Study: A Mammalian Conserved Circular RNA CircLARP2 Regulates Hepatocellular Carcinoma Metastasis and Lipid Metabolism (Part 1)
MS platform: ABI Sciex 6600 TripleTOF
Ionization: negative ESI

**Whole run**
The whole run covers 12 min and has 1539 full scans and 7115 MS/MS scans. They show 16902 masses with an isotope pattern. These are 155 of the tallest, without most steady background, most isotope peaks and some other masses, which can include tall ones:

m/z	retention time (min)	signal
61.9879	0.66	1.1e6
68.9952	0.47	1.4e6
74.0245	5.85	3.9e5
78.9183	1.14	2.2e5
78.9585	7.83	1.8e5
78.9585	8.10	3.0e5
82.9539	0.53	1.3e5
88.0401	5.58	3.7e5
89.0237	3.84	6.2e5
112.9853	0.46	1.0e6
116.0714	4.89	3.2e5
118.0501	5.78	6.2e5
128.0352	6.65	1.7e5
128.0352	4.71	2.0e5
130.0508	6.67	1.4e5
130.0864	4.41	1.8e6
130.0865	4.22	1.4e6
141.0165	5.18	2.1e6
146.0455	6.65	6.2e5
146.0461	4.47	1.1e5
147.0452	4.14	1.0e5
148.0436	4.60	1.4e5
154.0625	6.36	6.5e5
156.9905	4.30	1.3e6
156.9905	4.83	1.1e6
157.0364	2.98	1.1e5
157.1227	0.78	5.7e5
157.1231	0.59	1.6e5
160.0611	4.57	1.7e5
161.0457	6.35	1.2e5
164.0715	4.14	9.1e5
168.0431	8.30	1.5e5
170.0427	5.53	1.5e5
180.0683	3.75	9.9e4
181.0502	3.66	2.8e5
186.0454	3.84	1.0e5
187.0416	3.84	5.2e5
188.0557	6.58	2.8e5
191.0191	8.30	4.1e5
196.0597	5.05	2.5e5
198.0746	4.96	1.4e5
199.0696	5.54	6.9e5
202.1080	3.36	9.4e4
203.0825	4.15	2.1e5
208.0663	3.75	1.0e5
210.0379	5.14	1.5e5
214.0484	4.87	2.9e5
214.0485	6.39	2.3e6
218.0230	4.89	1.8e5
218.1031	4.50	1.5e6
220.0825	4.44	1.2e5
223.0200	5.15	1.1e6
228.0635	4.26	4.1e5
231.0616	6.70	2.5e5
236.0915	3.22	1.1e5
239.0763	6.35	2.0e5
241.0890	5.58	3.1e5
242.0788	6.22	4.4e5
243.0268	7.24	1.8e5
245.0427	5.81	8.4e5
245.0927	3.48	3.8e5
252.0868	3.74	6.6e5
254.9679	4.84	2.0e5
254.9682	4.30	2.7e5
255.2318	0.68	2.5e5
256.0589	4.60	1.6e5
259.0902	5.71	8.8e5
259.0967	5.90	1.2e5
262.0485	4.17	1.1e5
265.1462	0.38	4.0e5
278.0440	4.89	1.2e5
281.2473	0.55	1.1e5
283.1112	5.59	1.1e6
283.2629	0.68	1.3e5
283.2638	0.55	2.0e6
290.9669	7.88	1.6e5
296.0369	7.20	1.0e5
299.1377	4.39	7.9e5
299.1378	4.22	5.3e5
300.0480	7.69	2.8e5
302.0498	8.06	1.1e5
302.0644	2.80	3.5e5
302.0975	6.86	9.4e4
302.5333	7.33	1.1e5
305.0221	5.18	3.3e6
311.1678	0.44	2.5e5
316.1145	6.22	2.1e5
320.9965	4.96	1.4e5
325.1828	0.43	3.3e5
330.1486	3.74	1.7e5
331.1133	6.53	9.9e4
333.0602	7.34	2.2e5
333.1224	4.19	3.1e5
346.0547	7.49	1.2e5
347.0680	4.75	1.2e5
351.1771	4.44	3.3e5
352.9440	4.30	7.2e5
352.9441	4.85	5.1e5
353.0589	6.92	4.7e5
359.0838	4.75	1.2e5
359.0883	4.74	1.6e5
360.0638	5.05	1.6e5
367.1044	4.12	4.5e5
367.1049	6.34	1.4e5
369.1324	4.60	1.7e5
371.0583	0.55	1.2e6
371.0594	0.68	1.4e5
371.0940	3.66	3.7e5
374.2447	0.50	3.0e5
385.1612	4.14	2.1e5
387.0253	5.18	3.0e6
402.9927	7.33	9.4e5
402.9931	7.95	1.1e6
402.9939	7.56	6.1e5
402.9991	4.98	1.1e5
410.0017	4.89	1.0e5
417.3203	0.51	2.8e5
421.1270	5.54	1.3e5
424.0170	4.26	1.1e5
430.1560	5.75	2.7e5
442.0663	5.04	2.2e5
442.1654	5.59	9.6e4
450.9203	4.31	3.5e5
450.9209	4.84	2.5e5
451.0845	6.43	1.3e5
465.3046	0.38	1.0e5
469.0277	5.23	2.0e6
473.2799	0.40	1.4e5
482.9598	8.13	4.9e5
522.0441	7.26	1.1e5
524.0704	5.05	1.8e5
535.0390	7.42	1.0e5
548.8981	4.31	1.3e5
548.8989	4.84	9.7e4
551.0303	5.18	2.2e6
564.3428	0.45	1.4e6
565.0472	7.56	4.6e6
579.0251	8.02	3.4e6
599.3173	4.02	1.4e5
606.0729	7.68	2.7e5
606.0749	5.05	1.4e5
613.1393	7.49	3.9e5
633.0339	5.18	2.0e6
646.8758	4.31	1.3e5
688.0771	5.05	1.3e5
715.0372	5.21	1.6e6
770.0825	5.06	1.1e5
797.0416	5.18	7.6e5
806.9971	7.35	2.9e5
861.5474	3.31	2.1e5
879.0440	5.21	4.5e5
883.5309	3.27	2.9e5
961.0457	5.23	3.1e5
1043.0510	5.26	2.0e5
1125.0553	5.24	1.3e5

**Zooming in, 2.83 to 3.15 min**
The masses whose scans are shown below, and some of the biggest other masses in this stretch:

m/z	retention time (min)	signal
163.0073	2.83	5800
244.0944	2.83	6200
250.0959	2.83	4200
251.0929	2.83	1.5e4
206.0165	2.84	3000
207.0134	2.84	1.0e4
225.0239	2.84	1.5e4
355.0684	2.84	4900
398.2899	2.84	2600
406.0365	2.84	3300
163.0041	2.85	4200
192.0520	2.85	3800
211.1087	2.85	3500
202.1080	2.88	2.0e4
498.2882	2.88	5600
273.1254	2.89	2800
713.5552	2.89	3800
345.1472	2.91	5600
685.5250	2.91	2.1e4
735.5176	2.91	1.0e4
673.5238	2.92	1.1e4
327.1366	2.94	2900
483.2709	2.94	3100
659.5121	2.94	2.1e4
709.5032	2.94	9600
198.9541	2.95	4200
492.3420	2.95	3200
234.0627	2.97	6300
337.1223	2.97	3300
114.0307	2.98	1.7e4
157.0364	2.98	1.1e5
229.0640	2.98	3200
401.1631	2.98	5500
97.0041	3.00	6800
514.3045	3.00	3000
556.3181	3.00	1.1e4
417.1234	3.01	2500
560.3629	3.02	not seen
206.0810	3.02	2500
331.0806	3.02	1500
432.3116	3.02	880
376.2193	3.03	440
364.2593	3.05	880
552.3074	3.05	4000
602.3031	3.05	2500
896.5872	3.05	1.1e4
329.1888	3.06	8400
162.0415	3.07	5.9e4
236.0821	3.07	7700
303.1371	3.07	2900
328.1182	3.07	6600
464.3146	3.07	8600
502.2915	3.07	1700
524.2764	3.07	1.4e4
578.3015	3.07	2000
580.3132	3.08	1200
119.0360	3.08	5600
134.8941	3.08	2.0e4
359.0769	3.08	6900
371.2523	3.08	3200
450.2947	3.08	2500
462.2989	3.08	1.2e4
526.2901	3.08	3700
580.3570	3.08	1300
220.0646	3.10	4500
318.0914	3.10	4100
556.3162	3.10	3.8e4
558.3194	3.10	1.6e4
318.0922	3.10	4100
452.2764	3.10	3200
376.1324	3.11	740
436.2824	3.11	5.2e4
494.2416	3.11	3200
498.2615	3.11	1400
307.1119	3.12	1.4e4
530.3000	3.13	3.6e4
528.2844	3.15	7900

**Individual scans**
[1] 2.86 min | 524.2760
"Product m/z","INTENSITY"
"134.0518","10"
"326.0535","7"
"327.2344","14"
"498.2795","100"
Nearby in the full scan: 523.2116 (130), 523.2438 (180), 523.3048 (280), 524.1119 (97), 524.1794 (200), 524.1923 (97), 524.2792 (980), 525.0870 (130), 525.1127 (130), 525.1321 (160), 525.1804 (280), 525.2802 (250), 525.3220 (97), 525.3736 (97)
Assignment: The ion is C27H43NO7P-. Likely class: Glycerophospholipids. A better scan would help confirm this.
Annotated peaks:
  327.2344 C22H31O2- loss of C5H12NO5P

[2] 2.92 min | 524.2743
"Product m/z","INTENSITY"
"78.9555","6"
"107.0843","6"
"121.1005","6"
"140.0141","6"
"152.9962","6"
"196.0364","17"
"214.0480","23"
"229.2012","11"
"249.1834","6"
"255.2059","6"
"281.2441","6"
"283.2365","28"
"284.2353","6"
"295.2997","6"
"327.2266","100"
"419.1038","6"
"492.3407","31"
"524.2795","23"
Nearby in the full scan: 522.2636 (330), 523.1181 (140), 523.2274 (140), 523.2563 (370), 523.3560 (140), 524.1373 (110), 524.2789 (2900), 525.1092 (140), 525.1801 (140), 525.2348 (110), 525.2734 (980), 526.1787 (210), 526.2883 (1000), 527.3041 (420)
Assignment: Tentatively the lipid LPE 22:6 (C27H44NO7P, [M-H]-). A better scan would help confirm this.
Annotated peaks:
  152.9962 C3H6O5P-
  196.0364 C5H11NO5P-
  214.0480 C5H13NO6P-
  295.2997 C20H39O-
  524.2795 precursor

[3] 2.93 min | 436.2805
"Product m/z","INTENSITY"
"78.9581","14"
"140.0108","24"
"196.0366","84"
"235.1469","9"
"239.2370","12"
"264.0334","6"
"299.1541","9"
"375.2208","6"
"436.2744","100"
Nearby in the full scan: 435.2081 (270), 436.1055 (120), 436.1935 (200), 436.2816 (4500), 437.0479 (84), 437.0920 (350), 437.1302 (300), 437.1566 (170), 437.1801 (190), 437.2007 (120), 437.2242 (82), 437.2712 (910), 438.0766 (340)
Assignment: Tentative formulas, best first: C21H43NO6P-, score 0.25.

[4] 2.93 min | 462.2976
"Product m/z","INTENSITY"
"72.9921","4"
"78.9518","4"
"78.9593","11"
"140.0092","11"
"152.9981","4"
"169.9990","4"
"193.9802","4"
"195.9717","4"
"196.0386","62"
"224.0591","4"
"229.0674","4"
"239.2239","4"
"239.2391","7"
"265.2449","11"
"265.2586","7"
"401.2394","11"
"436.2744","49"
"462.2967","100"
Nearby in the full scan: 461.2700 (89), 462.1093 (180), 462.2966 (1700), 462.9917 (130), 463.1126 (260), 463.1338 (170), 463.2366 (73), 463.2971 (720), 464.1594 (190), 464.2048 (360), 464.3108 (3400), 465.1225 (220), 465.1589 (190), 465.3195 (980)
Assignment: The ion is C23H45NO6P-. A better scan would help confirm this.

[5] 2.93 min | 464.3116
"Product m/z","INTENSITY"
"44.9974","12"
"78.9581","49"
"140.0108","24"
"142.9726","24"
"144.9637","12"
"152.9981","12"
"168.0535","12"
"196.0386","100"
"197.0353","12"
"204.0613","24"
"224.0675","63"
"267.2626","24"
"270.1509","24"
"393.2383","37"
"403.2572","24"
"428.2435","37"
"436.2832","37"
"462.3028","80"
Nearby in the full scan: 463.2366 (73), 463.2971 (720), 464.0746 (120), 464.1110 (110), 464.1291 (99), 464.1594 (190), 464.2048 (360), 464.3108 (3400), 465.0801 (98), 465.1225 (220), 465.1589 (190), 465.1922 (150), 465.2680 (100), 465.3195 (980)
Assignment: Precursor loses C2H4 to 436.2832. Tentative formulas, best first: C23H47NO6P-, score 0.40.

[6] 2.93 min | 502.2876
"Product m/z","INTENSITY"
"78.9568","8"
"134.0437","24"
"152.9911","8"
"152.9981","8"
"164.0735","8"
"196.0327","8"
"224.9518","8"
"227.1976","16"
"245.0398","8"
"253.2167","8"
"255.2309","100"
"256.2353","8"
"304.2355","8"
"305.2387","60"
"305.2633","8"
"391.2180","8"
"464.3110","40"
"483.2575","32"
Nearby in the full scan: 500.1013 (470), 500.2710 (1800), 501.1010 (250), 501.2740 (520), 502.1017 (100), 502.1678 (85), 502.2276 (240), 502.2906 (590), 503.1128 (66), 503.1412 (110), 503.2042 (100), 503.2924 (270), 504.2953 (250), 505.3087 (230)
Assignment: C23H46NNaO7P-; most likely C23H48NO7P as [M+Na-2H]-. No structure assigned. This ion alone may not settle the call. The spectrum may be mixed.
Annotated peaks:
  255.2309 C16H31O2-

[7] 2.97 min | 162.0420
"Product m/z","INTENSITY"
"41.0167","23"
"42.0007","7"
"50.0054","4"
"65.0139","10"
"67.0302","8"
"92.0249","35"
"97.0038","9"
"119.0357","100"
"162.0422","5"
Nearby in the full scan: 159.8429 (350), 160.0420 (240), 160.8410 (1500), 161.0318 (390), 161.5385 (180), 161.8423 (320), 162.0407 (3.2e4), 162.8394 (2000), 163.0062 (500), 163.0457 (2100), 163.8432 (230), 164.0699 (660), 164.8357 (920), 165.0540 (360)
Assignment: Neutral formula C6H5N5O ([M-H]-); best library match Pterin, SMILES N=c1nc(O)c2nccnc2[nH]1. (Pteridines and derivatives).
Annotated peaks:
  65.0139 C3HN2- loss of C3H3N3O
  67.0302 C3H3N2- loss of C3HN3O
  92.0249 C4H2N3- loss of C2H2N2O
  119.0357 C5H3N4- loss of HNCO
  162.0422 precursor

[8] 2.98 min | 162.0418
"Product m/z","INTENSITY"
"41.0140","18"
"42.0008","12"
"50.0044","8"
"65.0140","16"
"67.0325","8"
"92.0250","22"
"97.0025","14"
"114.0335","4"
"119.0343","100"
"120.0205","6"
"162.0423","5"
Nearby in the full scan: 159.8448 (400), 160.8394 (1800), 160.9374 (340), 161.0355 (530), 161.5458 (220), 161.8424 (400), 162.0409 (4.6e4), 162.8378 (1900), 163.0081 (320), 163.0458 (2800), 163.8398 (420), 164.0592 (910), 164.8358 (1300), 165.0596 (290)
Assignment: Best ion formula, uncertain: C6H4N5O-. May be an in-source fragment. Much of the strong signal is not assigned to this ion.

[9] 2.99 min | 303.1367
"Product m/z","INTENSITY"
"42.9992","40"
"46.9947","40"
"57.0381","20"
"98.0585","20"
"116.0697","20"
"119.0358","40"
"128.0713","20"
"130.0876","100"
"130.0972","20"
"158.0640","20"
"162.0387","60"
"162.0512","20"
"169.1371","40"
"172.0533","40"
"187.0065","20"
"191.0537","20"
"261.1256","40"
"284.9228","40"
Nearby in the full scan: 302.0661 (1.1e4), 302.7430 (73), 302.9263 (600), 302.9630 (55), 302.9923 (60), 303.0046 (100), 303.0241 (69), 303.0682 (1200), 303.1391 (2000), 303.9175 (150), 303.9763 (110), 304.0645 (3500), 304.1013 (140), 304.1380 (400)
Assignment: C13H23N2O4S-; most likely C13H24N2O4S as [M-H]-. No structure assigned. Likely class: Carboxylic acids and derivatives. A better scan would help confirm this. The spectrum may be mixed.
Annotated peaks:
  119.0358 C4H7O4- loss of C9H16N2S
  128.0713 C6H10NO2- loss of C7H13NO2S
  130.0876 C6H12NO2- loss of C7H11NO2S
  158.0640 C7H12NOS- loss of C6H11NO3
  162.0387 C9H8NS-
  187.0065 C7H7O4S- loss of C6H16N2
  191.0537 C11H11OS-
  261.1256 C11H21N2O3S- loss of C2H2O
Possible structures for C13H24N2O4S [M-H]- (probability):
  N-acetyl-methionyl-isoleucine, CCC(C)C(NC(=O)C(CCSC)NC(C)=O)C(=O)O: 14%
  N-acetyl-methionyl-leucine, CSCCC(NC(C)=O)C(=O)NC(CC(C)C)C(=O)O: 10%
  other: 76%

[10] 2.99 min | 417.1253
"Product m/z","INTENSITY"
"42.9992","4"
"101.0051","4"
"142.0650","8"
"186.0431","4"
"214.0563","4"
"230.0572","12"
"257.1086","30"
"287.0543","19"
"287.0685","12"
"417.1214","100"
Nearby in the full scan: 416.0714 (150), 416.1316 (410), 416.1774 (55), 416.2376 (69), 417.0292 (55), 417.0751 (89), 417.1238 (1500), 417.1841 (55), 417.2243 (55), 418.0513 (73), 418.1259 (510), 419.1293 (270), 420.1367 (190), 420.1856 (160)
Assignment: Tentative formulas, best first: C21H19F2N2O5-, score 0.08.

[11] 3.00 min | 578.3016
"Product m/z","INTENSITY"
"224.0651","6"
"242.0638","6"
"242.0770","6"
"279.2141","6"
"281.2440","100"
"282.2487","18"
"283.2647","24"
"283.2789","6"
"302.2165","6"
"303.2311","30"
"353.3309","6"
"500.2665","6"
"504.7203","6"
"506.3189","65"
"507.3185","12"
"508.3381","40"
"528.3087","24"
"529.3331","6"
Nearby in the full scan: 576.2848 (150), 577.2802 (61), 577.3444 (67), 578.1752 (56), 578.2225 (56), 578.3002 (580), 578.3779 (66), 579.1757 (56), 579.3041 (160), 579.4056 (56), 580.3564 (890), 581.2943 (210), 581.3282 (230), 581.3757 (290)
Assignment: Best ion formula, uncertain: C28H50ClNO7P-. A better scan would help confirm this.

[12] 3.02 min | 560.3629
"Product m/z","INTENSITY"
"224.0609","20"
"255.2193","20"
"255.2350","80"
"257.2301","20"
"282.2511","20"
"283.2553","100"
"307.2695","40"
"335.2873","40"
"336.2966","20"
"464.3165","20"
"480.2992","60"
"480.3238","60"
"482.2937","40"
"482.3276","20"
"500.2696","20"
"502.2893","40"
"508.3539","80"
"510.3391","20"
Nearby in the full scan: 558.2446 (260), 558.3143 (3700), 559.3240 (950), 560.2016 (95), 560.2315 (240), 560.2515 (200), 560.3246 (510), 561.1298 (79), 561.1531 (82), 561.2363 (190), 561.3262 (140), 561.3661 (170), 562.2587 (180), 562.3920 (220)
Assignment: Best ion formula, uncertain: C29H56NO5P2-.
Annotated peaks:
  224.0609 C7H16NO3P2-
  255.2350 C16H31O2-
  480.2992 C23H48NO5P2- loss of C6H8
  482.2937 C26H46NO3P2-
  502.2893 C25H46NO5P2- loss of C4H10

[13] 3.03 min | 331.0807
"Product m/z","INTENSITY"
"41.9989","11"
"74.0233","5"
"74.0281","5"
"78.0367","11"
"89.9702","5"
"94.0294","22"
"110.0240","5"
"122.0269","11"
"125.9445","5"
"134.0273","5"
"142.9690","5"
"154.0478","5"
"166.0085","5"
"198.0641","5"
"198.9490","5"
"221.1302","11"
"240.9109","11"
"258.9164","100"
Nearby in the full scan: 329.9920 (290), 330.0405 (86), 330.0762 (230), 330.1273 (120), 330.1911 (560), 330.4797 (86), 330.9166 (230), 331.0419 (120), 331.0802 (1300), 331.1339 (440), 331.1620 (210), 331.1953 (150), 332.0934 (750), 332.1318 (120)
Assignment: Best ion formula, uncertain: C17H15O7-. A better scan would help confirm this. Much of the strong signal is not assigned to this ion. The spectrum may be mixed.

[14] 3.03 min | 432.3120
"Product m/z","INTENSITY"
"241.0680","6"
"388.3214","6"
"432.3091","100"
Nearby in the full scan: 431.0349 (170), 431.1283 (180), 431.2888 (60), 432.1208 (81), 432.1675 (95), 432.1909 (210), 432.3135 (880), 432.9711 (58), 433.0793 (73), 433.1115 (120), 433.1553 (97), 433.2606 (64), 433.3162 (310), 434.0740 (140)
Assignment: Best ion formula, uncertain: C26H42NO4-. A better scan would help confirm this.
Annotated peaks:
  388.3214 C25H42NO2- loss of CO2
  432.3091 precursor

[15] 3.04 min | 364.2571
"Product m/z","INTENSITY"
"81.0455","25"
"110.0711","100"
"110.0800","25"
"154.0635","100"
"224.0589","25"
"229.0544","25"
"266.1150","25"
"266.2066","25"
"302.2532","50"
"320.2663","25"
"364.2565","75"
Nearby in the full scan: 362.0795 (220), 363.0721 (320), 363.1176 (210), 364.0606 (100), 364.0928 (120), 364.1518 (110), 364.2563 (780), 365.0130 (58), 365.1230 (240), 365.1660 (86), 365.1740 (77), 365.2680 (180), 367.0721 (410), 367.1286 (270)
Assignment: Precursor loses CO2 to 320.2663. Fragments with one fitting formula: 81.0455 C4H5N2-.

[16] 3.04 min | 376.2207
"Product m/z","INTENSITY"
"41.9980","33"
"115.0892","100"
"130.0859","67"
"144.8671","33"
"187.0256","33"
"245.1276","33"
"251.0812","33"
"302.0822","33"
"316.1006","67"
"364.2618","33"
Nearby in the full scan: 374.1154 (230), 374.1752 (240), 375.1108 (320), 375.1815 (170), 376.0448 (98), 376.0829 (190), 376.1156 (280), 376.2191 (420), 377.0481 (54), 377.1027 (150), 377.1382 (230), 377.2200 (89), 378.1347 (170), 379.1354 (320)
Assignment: Best ion formula, uncertain: C20H30N3O4-. A better scan would help confirm this. Much of the strong signal is not assigned to this ion. The spectrum may be mixed.

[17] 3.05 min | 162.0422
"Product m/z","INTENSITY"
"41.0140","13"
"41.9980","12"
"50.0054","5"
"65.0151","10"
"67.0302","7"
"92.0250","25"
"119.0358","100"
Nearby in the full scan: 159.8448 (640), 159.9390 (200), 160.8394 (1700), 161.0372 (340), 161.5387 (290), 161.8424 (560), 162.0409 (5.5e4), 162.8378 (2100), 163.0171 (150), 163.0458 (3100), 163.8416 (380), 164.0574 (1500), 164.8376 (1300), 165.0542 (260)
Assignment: C6H5N5O, seen as [M-H]-. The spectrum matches Pterin, c1(O)nc(=N)[nH]c2nccnc12 (MSI level 2). Regioisomers cannot be ruled out by MS2. (Organoheterocyclic compounds > Pteridines and derivatives).
Annotated peaks:
  65.0151 C3HN2- loss of C3H3N3O
  67.0302 C3H3N2- loss of C3HN3O
  92.0250 C4H2N3- loss of C2H2N2O
  119.0358 C5H3N4- loss of HNCO

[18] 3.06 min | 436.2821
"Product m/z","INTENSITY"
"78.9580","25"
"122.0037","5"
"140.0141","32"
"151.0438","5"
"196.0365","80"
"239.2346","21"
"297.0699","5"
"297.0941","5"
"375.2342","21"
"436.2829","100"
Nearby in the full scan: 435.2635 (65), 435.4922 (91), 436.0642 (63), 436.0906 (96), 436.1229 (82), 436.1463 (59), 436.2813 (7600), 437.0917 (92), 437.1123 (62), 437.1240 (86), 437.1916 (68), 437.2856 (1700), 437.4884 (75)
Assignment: The ion is C21H43NO6P-. Likely class: Glycerophospholipids.
Annotated peaks:
  78.9580 O3P-
  196.0365 C5H11NO5P-
  436.2829 precursor

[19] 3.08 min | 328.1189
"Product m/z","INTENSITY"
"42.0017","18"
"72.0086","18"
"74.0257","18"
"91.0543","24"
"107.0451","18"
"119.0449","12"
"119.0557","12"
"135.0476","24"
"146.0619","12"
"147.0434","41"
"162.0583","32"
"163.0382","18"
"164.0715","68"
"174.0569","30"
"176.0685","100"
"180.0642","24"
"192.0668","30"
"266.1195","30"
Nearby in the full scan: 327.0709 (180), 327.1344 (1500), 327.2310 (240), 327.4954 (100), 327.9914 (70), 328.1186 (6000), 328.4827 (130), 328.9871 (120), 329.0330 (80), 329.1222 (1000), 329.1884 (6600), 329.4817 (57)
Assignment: C18H18NO5-; most likely C18H19NO5 as [M-H]-. No structure assigned. Likely class: Carboxylic acids and derivatives.
Annotated peaks:
  72.0086 C2H2NO2-
  74.0257 C2H4NO2-
  91.0543 C7H7-
  146.0619 C9H8NO- loss of C9H10O4
  164.0715 C9H10NO2- loss of C9H8O3
  174.0569 C10H8NO2- loss of C8H10O3
  192.0668 C10H10NO3- loss of C8H8O2
  266.1195 C17H16NO2- loss of CH2O3
Possible structures for C18H19NO5 [M-H]- (probability):
  O=C(NC(Cc1ccccc1)C(=O)O)C(O)Cc1ccc(O)cc1 (in silico): 9%
  O=C(NC(Cc1ccccc1)C(=O)O)C(O)Cc1cccc(O)c1 (in silico): 4%
  other: 87%

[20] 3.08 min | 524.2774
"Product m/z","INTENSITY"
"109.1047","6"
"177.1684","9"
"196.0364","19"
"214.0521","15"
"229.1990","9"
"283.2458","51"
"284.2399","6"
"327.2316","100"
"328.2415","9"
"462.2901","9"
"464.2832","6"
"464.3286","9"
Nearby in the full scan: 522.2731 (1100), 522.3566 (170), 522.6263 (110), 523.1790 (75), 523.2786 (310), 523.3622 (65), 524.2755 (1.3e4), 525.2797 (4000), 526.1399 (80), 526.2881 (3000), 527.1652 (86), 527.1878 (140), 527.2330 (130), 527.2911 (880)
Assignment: Level 3: LPE 22:6 | C27H44NO7P | [M-H]-. Double-bond position and branching are not determined.
Annotated peaks:
  214.0521 C12H8NO3-
  284.2399 C20H30N-

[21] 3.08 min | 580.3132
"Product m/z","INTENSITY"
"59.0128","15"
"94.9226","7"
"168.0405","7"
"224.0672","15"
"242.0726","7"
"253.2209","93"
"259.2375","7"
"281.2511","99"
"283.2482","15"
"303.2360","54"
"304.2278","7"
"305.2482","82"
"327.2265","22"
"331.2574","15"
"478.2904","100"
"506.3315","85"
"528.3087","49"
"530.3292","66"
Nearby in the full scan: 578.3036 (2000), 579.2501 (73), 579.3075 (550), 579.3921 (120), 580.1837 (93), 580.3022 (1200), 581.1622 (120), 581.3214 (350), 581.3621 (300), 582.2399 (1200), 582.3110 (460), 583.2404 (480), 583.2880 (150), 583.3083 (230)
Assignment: Fragments with one fitting formula: 168.0405 C6H6N3O3-, 59.0128 C2H3O2-.

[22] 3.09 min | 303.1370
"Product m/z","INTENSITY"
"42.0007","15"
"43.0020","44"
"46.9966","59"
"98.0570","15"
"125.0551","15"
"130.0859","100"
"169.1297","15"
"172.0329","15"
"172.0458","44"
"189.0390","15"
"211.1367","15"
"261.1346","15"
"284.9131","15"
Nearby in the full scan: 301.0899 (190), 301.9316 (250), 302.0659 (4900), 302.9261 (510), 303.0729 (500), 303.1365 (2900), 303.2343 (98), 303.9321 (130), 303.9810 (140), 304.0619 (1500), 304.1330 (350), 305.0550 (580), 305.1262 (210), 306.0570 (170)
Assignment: The ion is C13H23N2O4S-. A better scan would help confirm this.

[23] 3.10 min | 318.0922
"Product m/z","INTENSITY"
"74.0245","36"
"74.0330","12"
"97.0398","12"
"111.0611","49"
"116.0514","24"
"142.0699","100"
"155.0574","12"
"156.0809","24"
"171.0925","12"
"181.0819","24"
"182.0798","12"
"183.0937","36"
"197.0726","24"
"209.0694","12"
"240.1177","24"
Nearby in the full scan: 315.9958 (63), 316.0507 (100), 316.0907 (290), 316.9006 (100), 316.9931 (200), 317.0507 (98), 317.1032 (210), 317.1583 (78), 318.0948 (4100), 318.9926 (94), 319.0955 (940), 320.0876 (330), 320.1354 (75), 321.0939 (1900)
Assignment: Best ion formula, uncertain: C15H16N3O3S-.
Annotated peaks:
  74.0245 C2H4NO2-
  97.0398 C4H5N2O-
  116.0514 C8H6N-
  142.0699 C7H12NS- loss of C8H4N2O3
  156.0809 C11H10N- loss of C4H6N2O3S
  171.0925 C11H11N2- loss of C4H5NO3S
  181.0819 C9H13N2S- loss of C6H3NO3
  183.0937 C12H11N2- loss of C3H5NO3S
  197.0726 C12H9N2O- loss of C3H7NO2S
Possible structures for C15H17N3O3S [M-H]- (probability):
  CNC(=CS)C(=O)NC(Cc1c[nH]c2ccccc12)C(=O)O: 34%
  other: 66%

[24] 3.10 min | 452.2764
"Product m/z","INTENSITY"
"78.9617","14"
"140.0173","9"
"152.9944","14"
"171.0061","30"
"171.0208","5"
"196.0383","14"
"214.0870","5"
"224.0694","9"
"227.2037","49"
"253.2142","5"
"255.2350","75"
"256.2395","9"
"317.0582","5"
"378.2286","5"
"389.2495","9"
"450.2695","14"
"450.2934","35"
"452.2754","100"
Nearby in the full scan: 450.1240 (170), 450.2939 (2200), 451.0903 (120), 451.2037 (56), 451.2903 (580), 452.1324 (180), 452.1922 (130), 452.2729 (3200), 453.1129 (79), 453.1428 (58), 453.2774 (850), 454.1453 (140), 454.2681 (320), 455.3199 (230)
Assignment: Lipid: LPE 16:0 (C21H44NO7P, [M-H]-). Branching and the place of the chain on the backbone are not determined.
Annotated peaks:
  171.0061 C3H8O6P-
  171.0208 C7H8O3P-
  196.0383 C5H11NO5P-
  214.0870 C13H12NO2-
  224.0694 C7H15NO5P-
  255.2350 C16H31O2- loss of C5H12NO5P
  389.2495 C20H38O5P- loss of CH5NO2

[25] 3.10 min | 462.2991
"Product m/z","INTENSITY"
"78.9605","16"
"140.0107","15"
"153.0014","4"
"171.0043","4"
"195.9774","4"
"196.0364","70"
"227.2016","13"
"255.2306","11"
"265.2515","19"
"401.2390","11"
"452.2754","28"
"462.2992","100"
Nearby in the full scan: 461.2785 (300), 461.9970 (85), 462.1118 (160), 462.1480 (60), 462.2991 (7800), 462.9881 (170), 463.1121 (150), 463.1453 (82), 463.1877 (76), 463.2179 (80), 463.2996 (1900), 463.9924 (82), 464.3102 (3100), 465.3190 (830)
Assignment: The ion is C23H45NO6P-.

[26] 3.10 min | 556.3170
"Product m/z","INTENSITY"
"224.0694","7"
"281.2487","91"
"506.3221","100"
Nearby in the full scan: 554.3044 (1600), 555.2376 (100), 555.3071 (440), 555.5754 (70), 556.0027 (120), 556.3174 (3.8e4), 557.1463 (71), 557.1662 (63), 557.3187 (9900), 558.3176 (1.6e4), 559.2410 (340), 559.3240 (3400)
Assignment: Tentatively the lipid LPC 18:1 (C26H52NO7P, [M+Cl]-).
Annotated peaks:
  281.2487 C18H33O2-

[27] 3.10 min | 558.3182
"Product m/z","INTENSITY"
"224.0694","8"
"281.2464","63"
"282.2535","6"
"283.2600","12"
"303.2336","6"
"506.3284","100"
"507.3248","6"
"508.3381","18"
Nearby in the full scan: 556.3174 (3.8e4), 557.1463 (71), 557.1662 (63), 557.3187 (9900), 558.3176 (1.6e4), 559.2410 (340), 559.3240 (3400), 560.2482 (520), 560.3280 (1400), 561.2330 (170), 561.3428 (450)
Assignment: Best ion formula, uncertain: C26H52ClNO7P-. What was isolated is the M+2 isotope of that ion.

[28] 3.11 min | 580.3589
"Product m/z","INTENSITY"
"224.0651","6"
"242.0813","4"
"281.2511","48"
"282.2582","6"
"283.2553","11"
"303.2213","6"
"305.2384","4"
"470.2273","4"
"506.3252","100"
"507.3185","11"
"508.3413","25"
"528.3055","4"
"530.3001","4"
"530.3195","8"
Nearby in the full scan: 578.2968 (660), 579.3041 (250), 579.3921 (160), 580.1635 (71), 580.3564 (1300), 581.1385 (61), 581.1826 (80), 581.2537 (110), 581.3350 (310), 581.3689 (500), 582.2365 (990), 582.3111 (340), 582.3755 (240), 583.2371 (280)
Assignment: Elutes with scan 26, and together they fit one molecule, C26H52NO7P, as [M+Cl]- there and [M+CH3COO]- here. The ion is then C28H55NO9P-.
Annotated peaks:
  506.3252 C25H49NO7P- loss of C3H6O2
  508.3413 C25H51NO7P- loss of C3H4O2
  528.3055 C27H47NO7P-

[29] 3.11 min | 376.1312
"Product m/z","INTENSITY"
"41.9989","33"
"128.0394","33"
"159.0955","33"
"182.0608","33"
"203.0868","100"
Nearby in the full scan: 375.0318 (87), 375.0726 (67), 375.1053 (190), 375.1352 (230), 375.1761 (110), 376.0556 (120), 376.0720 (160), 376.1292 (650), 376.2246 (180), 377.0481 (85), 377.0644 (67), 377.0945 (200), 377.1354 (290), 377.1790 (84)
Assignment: Best ion formula, uncertain: C21H18N3O4-.
Annotated peaks:
  41.9989 CNO-
  182.0608 C12H8NO- loss of C9H10N2O3
  203.0868 C16H11- loss of C5H7N3O4
Possible structures for C21H19N3O4 [M-H]- (probability):
  O=C(Cc1c[nH]c2ccc(O)cc12)NC(Cc1c[nH]c2ccccc12)C(=O)O (in silico): 7%
  O=C(CN1Cc2ccccc2C1=O)NC(Cc1c[nH]c2ccccc12)C(=O)O: 4%
  other: 89%

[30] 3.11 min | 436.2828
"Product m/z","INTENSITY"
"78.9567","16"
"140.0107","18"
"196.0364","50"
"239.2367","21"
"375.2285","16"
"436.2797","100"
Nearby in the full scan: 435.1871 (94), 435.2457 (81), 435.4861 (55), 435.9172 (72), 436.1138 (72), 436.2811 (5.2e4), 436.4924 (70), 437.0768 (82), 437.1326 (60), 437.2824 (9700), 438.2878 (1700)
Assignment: The ion is C21H43NO6P-.

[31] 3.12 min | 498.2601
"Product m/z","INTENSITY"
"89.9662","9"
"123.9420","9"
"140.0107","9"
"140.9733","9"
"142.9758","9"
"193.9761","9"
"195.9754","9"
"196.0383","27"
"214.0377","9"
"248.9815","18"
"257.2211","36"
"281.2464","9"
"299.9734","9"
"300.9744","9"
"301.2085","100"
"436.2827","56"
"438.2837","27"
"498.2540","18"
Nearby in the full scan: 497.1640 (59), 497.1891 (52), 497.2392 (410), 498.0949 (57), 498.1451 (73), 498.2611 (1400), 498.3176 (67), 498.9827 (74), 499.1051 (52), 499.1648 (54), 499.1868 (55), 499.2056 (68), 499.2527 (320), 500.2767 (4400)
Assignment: Best ion formula, uncertain: C25H41NO7P-. A better scan would help confirm this.

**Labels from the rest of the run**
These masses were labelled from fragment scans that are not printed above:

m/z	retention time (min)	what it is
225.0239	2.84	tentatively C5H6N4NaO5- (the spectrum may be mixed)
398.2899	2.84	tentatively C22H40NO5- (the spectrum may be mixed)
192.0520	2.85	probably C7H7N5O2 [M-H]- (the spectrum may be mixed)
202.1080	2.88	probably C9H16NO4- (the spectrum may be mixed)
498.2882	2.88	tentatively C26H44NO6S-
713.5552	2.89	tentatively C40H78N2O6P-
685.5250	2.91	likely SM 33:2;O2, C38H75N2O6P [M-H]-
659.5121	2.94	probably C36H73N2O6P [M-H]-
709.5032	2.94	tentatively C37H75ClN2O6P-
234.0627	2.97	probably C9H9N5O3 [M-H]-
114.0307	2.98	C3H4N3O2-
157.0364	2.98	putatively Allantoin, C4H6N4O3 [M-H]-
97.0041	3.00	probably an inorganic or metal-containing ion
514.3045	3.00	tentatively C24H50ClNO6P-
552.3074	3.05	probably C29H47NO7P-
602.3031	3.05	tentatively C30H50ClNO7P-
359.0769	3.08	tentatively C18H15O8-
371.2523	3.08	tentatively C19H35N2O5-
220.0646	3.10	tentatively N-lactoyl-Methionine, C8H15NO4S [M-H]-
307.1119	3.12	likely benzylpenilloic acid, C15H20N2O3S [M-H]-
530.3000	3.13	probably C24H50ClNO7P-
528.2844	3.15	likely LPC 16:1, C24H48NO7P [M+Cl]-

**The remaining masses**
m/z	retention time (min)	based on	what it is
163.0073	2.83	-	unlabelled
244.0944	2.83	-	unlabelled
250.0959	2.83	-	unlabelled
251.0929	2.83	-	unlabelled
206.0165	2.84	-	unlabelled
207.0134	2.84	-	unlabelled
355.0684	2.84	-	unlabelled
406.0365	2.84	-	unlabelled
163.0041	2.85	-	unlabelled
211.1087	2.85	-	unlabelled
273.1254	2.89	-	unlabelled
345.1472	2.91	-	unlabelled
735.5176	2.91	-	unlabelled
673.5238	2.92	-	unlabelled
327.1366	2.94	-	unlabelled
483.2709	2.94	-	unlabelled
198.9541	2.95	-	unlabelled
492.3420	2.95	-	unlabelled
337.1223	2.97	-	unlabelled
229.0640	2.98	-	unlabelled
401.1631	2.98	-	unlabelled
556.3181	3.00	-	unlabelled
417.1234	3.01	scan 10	unlabelled
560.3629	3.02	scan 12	tentatively C29H56NO5P2- (not in the survey scan, so doubtful)
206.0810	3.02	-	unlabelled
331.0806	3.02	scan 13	tentatively C17H15O7- (the spectrum may be mixed)
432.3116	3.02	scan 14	tentatively C26H42NO4-
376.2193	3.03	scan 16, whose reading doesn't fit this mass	unlabelled
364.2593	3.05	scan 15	unlabelled
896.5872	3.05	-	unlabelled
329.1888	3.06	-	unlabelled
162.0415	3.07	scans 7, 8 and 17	putatively Pterin, C6H5N5O [M-H]-
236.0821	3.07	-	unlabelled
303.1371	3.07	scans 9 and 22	probably C13H24N2O4S [M-H]- (the spectrum may be mixed)
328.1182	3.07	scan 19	probably C18H19NO5 [M-H]-
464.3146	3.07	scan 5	unlabelled
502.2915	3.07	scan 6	probably C23H48NO7P [M+Na-2H]- (the spectrum may be mixed)
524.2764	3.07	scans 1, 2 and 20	LPE 22:6, C27H44NO7P [M-H]-
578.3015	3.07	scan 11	tentatively C28H50ClNO7P-
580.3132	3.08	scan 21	unlabelled
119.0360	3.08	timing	probably an in-source fragment of the molecule that gives 162.0415 (putatively Pterin)
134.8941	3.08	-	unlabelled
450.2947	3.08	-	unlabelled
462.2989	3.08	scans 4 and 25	probably C23H45NO6P-
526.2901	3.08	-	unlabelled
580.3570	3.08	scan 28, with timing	probably [M+CH3COO]- of the molecule that gives 556.3162 (tentatively LPC 18:1)
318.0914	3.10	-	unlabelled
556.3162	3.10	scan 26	tentatively LPC 18:1, C26H52NO7P [M+Cl]-
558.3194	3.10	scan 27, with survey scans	probably an isotope peak of 556.3162
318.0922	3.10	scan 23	tentatively C15H16N3O3S-
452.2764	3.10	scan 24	LPE 16:0, C21H44NO7P [M-H]-
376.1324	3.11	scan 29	tentatively C21H18N3O4-
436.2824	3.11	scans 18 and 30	C21H43NO6P-
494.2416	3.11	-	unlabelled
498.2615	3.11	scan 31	tentatively C25H41NO7P-

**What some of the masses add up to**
- At 3.07 min, 2 masses probably come from one molecule, putatively Pterin (C6H5N5O): 162.0415 [M-H]- and 119.0360 fragment.
- At 3.10 min, 2 masses probably come from one molecule, tentatively LPC 18:1 (C26H52NO7P): 556.3162 [M+Cl]- and 580.3570 [M+CH3COO]-.